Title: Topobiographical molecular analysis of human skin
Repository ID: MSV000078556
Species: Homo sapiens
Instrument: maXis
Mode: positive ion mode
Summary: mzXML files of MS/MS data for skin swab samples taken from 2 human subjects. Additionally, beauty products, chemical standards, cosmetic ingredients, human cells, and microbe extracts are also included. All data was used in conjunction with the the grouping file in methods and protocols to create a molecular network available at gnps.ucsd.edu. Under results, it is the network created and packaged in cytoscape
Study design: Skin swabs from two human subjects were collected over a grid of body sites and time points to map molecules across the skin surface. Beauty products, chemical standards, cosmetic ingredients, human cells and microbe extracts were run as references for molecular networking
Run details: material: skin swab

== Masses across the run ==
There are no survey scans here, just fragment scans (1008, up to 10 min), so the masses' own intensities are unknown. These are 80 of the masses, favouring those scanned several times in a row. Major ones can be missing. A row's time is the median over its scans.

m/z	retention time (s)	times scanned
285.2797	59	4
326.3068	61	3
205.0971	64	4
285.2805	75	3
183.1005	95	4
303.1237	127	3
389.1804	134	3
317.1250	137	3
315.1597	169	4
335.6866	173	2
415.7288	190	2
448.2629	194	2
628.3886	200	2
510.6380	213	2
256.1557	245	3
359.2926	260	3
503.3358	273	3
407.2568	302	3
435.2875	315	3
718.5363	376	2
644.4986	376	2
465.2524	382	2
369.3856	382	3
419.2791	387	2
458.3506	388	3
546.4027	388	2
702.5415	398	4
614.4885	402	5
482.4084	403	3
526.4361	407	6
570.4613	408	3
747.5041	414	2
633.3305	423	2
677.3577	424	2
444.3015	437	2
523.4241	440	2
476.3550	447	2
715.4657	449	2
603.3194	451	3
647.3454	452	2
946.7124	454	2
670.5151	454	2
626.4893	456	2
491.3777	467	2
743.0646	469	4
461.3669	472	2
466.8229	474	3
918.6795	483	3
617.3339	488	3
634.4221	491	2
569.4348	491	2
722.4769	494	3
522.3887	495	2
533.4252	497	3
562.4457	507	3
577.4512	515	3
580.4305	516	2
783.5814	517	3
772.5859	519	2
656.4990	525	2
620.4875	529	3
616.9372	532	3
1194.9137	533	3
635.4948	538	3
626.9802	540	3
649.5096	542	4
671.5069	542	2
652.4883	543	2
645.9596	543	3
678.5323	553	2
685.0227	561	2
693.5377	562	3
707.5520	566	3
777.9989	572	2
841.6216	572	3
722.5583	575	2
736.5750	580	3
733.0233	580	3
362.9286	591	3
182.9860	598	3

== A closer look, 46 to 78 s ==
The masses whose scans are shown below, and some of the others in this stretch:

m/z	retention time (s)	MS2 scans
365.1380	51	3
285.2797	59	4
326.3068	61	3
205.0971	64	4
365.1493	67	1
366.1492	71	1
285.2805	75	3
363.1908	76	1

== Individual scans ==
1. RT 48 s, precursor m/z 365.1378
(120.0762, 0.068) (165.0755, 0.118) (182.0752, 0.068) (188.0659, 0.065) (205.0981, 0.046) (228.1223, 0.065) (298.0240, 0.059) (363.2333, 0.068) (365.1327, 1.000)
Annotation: Tentatively Di(propylene glycol) dibenzoate, CC(COCC(C)OC(=O)c1ccccc1)OC(=O)c1ccccc1 or a related isomer (C20H22O5, [M+Na]+). Another ion of the same compound would help confirm this.
Peak formulas, by exact mass:
  165.0755 C6H13O5+
  365.1327 C20H22NaO5+ precursor

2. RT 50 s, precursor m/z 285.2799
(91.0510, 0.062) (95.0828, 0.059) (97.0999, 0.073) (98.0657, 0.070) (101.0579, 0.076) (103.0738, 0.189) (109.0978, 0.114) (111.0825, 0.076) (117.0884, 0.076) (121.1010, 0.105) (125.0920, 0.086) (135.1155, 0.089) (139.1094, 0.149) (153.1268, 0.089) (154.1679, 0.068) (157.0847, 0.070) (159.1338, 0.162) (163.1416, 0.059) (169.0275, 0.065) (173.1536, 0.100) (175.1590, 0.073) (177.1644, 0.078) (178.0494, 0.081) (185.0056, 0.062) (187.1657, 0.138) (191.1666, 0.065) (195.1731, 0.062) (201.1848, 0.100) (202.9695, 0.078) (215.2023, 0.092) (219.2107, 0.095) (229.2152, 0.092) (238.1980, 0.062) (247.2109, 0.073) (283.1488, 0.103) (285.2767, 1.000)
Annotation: Ion formula probably C18H37O2+.

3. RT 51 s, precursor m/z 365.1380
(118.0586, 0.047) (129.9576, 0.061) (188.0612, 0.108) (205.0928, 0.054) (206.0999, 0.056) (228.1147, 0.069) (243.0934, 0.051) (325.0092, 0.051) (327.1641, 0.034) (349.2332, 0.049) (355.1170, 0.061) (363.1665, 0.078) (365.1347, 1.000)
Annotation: Ion formula probably C20H22NaO5+. Another ion of the same compound would help confirm this.

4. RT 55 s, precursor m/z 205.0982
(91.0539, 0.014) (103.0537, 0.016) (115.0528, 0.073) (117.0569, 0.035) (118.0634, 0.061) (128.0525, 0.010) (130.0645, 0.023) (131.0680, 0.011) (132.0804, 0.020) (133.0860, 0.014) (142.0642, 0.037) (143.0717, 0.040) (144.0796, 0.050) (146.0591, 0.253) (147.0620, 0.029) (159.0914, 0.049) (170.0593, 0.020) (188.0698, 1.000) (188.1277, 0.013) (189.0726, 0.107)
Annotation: [M+H]+ of C11H12N2O2, probably Tryptophan, NC(Cc1c[nH]c2ccccc12)C(=O)O.
Peak formulas, by exact mass:
  115.0528 C9H7+ loss of C2H6N2O2
  118.0634 C8H8N+ loss of C3H5NO2
  144.0796 C10H10N+ loss of CH3NO2
  146.0591 C9H8NO+ loss of C2H5NO
  159.0914 C10H11N2+ tryptophan immonium
  188.0698 C11H10NO2+ loss of NH3
Chance of each structure for C11H12N2O2 [M+H]+:
  Tryptophan, NC(Cc1c[nH]c2ccccc12)C(=O)O, p=83%
  not listed, p=17%

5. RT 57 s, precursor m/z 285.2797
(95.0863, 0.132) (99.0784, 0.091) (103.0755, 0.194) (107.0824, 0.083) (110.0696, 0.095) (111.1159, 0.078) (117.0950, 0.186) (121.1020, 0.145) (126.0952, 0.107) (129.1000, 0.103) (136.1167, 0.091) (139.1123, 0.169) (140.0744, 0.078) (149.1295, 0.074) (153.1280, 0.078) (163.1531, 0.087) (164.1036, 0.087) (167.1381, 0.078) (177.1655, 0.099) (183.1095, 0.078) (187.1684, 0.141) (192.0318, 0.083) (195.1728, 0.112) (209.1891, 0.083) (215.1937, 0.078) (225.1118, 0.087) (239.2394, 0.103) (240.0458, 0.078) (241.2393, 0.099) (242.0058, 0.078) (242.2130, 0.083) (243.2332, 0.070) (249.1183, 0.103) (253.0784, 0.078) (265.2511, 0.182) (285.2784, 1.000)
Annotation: Ion formula probably C18H37O2+.

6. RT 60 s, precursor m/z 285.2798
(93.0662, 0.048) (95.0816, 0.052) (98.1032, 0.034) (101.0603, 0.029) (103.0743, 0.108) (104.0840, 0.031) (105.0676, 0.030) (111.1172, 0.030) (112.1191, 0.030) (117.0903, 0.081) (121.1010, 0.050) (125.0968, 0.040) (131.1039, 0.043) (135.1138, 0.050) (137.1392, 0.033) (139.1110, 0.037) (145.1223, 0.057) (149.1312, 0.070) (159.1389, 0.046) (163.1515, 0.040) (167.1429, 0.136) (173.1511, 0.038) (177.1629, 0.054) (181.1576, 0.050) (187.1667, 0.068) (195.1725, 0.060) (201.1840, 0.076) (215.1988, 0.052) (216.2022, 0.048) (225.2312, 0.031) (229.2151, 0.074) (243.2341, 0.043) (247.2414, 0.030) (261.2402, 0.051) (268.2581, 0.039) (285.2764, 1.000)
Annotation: Ion formula probably C18H37O2+.

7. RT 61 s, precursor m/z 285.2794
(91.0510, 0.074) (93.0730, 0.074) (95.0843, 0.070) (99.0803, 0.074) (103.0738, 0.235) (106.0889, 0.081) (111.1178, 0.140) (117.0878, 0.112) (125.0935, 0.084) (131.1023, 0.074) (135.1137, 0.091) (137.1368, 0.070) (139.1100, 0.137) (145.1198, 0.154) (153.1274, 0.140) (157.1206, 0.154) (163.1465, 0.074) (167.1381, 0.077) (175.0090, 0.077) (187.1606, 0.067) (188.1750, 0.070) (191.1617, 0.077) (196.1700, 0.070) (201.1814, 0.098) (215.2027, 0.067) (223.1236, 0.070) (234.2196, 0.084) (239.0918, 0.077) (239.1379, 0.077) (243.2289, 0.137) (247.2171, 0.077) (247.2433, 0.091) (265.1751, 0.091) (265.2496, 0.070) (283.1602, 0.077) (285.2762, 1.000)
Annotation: Tentatively Methyl heptadecanoate, CCCCCCCCCCCCCCCCC(=O)OC or a related isomer (C18H36O2, [M+H]+).

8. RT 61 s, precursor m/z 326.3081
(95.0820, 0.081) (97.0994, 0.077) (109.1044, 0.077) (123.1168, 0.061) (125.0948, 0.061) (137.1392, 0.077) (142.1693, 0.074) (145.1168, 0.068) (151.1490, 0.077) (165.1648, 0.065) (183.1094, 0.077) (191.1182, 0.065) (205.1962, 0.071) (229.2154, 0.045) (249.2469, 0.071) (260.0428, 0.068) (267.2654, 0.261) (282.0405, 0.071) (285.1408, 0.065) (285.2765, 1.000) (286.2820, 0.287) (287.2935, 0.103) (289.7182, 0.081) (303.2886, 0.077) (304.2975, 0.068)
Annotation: Ion formula probably C20H40NO2+.
Peak formulas, by exact mass:
  97.0994 C7H13+
  123.1168 C9H15+
  125.0948 C8H13O+
  151.1490 C11H19+ loss of C9H21NO2
  165.1648 C12H21+ loss of C8H19NO2
  229.2154 C14H29O2+ loss of C6H11N
  267.2654 C18H35O+ loss of C2H5NO
  285.2765 C18H37O2+ loss of C2H3N
  287.2935 C18H39O2+ loss of C2HN

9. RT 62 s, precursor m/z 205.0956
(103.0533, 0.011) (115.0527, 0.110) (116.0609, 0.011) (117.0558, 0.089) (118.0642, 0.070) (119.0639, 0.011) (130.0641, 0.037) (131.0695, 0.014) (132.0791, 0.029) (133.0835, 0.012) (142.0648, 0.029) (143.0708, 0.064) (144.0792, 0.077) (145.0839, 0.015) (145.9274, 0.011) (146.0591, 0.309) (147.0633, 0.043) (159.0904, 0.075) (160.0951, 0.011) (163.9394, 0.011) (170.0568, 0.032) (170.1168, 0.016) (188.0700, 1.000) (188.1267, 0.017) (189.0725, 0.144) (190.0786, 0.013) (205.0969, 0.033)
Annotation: [M+H]+ of C11H12N2O2, probably Tryptophan, NC(Cc1c[nH]c2ccccc12)C(=O)O. Class: Indoles and derivatives.
Peak formulas, by exact mass:
  115.0527 C9H7+ loss of C2H6N2O2
  118.0642 C8H8N+ loss of C3H5NO2
  144.0792 C10H10N+ loss of CH3NO2
  146.0591 C9H8NO+ loss of C2H5NO
  159.0904 C10H11N2+ tryptophan immonium
  188.0700 C11H10NO2+ loss of NH3
  205.0969 C11H13N2O2+ precursor
Chance of each structure for C11H12N2O2 [M+H]+:
  Tryptophan, NC(Cc1c[nH]c2ccccc12)C(=O)O, p=83%
  not listed, p=17%

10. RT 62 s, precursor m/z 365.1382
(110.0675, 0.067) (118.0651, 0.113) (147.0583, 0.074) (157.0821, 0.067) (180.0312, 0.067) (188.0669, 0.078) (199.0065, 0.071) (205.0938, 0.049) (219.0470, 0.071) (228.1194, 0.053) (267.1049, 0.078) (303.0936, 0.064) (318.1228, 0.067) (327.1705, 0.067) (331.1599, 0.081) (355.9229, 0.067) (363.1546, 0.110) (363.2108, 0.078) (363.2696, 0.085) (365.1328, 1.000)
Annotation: Ion formula probably C20H22NaO5+. Another ion of the same compound would help confirm this.

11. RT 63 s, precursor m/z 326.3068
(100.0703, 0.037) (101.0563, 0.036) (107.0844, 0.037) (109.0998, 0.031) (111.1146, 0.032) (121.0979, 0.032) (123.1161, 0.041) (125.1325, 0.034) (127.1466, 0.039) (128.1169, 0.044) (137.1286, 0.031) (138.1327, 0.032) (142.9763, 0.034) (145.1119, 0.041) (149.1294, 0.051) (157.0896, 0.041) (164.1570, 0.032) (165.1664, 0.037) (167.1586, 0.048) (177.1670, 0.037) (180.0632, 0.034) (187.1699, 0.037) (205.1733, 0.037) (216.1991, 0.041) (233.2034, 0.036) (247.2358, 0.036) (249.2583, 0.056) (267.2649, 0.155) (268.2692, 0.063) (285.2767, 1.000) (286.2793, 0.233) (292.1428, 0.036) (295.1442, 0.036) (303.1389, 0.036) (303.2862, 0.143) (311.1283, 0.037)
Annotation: Ion formula probably C20H40NO2+.
Peak formulas, by exact mass:
  123.1161 C9H15+
  249.2583 C18H33+ loss of C2H7NO2
  267.2649 C18H35O+ loss of C2H5NO
  285.2767 C18H37O2+ loss of C2H3N

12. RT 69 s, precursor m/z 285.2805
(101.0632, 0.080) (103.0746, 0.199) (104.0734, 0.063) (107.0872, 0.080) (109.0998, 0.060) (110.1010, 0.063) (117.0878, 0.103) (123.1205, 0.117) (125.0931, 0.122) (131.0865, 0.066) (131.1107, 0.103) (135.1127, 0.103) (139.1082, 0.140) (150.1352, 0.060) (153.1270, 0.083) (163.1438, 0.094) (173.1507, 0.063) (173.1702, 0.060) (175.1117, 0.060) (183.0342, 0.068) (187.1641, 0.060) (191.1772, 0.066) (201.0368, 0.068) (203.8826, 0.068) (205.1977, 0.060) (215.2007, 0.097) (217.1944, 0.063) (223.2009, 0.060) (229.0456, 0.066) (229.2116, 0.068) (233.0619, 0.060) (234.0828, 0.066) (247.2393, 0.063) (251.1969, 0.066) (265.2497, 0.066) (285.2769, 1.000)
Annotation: Ion formula C18H37O2+; adduct and structure open. A better scan would help confirm this.

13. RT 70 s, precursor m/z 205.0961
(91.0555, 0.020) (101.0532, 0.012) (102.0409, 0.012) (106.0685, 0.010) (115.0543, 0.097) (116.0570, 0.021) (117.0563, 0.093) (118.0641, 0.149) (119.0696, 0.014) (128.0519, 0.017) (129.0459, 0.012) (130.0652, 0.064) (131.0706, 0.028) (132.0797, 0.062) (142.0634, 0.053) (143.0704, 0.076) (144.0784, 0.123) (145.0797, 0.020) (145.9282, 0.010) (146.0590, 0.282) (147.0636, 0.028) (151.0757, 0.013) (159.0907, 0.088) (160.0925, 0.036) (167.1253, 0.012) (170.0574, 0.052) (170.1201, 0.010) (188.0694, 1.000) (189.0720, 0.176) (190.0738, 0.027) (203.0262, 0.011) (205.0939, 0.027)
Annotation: [M+H]+ of C11H12N2O2, probably Tryptophan, NC(Cc1c[nH]c2ccccc12)C(=O)O. Class: Indoles and derivatives.
Peak formulas, by exact mass:
  115.0543 C9H7+ loss of C2H6N2O2
  118.0641 C8H8N+ loss of C3H5NO2
  130.0652 C9H8N+ indolylmethyl (quinolinium)
  132.0797 C9H10N+ loss of C2H3NO2
  142.0634 C10H8N+ loss of CH5NO2
  144.0784 C10H10N+ loss of CH3NO2
  146.0590 C9H8NO+ loss of C2H5NO
  159.0907 C10H11N2+ tryptophan immonium
  170.0574 C11H8NO+ loss of H2O + NH3
  188.0694 C11H10NO2+ loss of NH3
  205.0939 C11H13N2O2+ precursor
Chance of each structure for C11H12N2O2 [M+H]+:
  Tryptophan, NC(Cc1c[nH]c2ccccc12)C(=O)O, p=82%
  not listed, p=18%

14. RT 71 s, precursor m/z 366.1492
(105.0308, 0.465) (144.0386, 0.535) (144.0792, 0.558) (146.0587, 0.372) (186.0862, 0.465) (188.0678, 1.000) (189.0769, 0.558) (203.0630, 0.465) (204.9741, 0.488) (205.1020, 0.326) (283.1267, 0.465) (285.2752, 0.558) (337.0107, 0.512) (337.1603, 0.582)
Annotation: Ion formula probably C16H25NNaO7+. Another ion of the same compound would help confirm this.
Peak formulas, by exact mass:
  105.0308 C5H6NaO+
  186.0862 C10H13NNaO+ loss of C6H12O6

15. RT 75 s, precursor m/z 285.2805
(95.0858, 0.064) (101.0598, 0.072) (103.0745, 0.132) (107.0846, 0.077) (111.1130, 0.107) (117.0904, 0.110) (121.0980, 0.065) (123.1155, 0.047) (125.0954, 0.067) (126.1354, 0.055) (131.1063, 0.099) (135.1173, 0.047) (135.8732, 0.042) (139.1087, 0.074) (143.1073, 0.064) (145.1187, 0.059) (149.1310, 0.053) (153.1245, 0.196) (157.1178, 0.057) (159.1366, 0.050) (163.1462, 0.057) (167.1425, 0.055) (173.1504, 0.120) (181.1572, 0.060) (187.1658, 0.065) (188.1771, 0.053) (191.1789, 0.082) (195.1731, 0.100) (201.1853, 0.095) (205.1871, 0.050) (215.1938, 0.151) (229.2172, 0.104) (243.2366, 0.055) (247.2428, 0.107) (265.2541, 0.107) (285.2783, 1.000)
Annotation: Ion formula probably C18H37O2+.

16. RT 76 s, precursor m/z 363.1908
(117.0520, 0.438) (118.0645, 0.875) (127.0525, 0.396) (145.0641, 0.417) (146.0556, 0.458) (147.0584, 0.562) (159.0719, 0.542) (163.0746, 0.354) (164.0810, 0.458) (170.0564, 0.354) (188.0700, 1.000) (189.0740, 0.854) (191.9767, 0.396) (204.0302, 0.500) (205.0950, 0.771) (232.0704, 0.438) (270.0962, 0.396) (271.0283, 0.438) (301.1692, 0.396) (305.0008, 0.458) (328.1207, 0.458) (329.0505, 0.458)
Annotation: Ion formula probably C19H27N2O5+.
Peak formulas, by exact mass:
  118.0645 C8H8N+
  127.0525 C10H7+
  145.0641 C10H9O+
  163.0746 C10H11O2+
  188.0700 C11H10NO2+ loss of C8H17NO3
  189.0740 C8H13O5+ loss of C11H14N2
  204.0302 C10H6NO4+ loss of C9H21NO
  205.0950 C11H13N2O2+ loss of C8H14O3

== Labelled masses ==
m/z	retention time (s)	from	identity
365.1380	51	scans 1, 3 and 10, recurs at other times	tentatively Di(propylene glycol) dibenzoate or an isomer, C20H22O5 [M+Na]+, usually a lab contaminant (perhaps background, or a peak's tail)
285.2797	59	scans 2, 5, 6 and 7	tentatively Methyl heptadecanoate or an isomer, C18H36O2 [M+H]+, often an added standard
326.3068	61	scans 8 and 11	tentatively C20H40NO2+
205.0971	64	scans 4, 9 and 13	likely Tryptophan, C11H12N2O2 [M+H]+
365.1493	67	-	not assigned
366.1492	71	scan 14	tentatively C16H25NNaO7+
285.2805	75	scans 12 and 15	probably C18H37O2+
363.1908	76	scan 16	tentatively C19H27N2O5+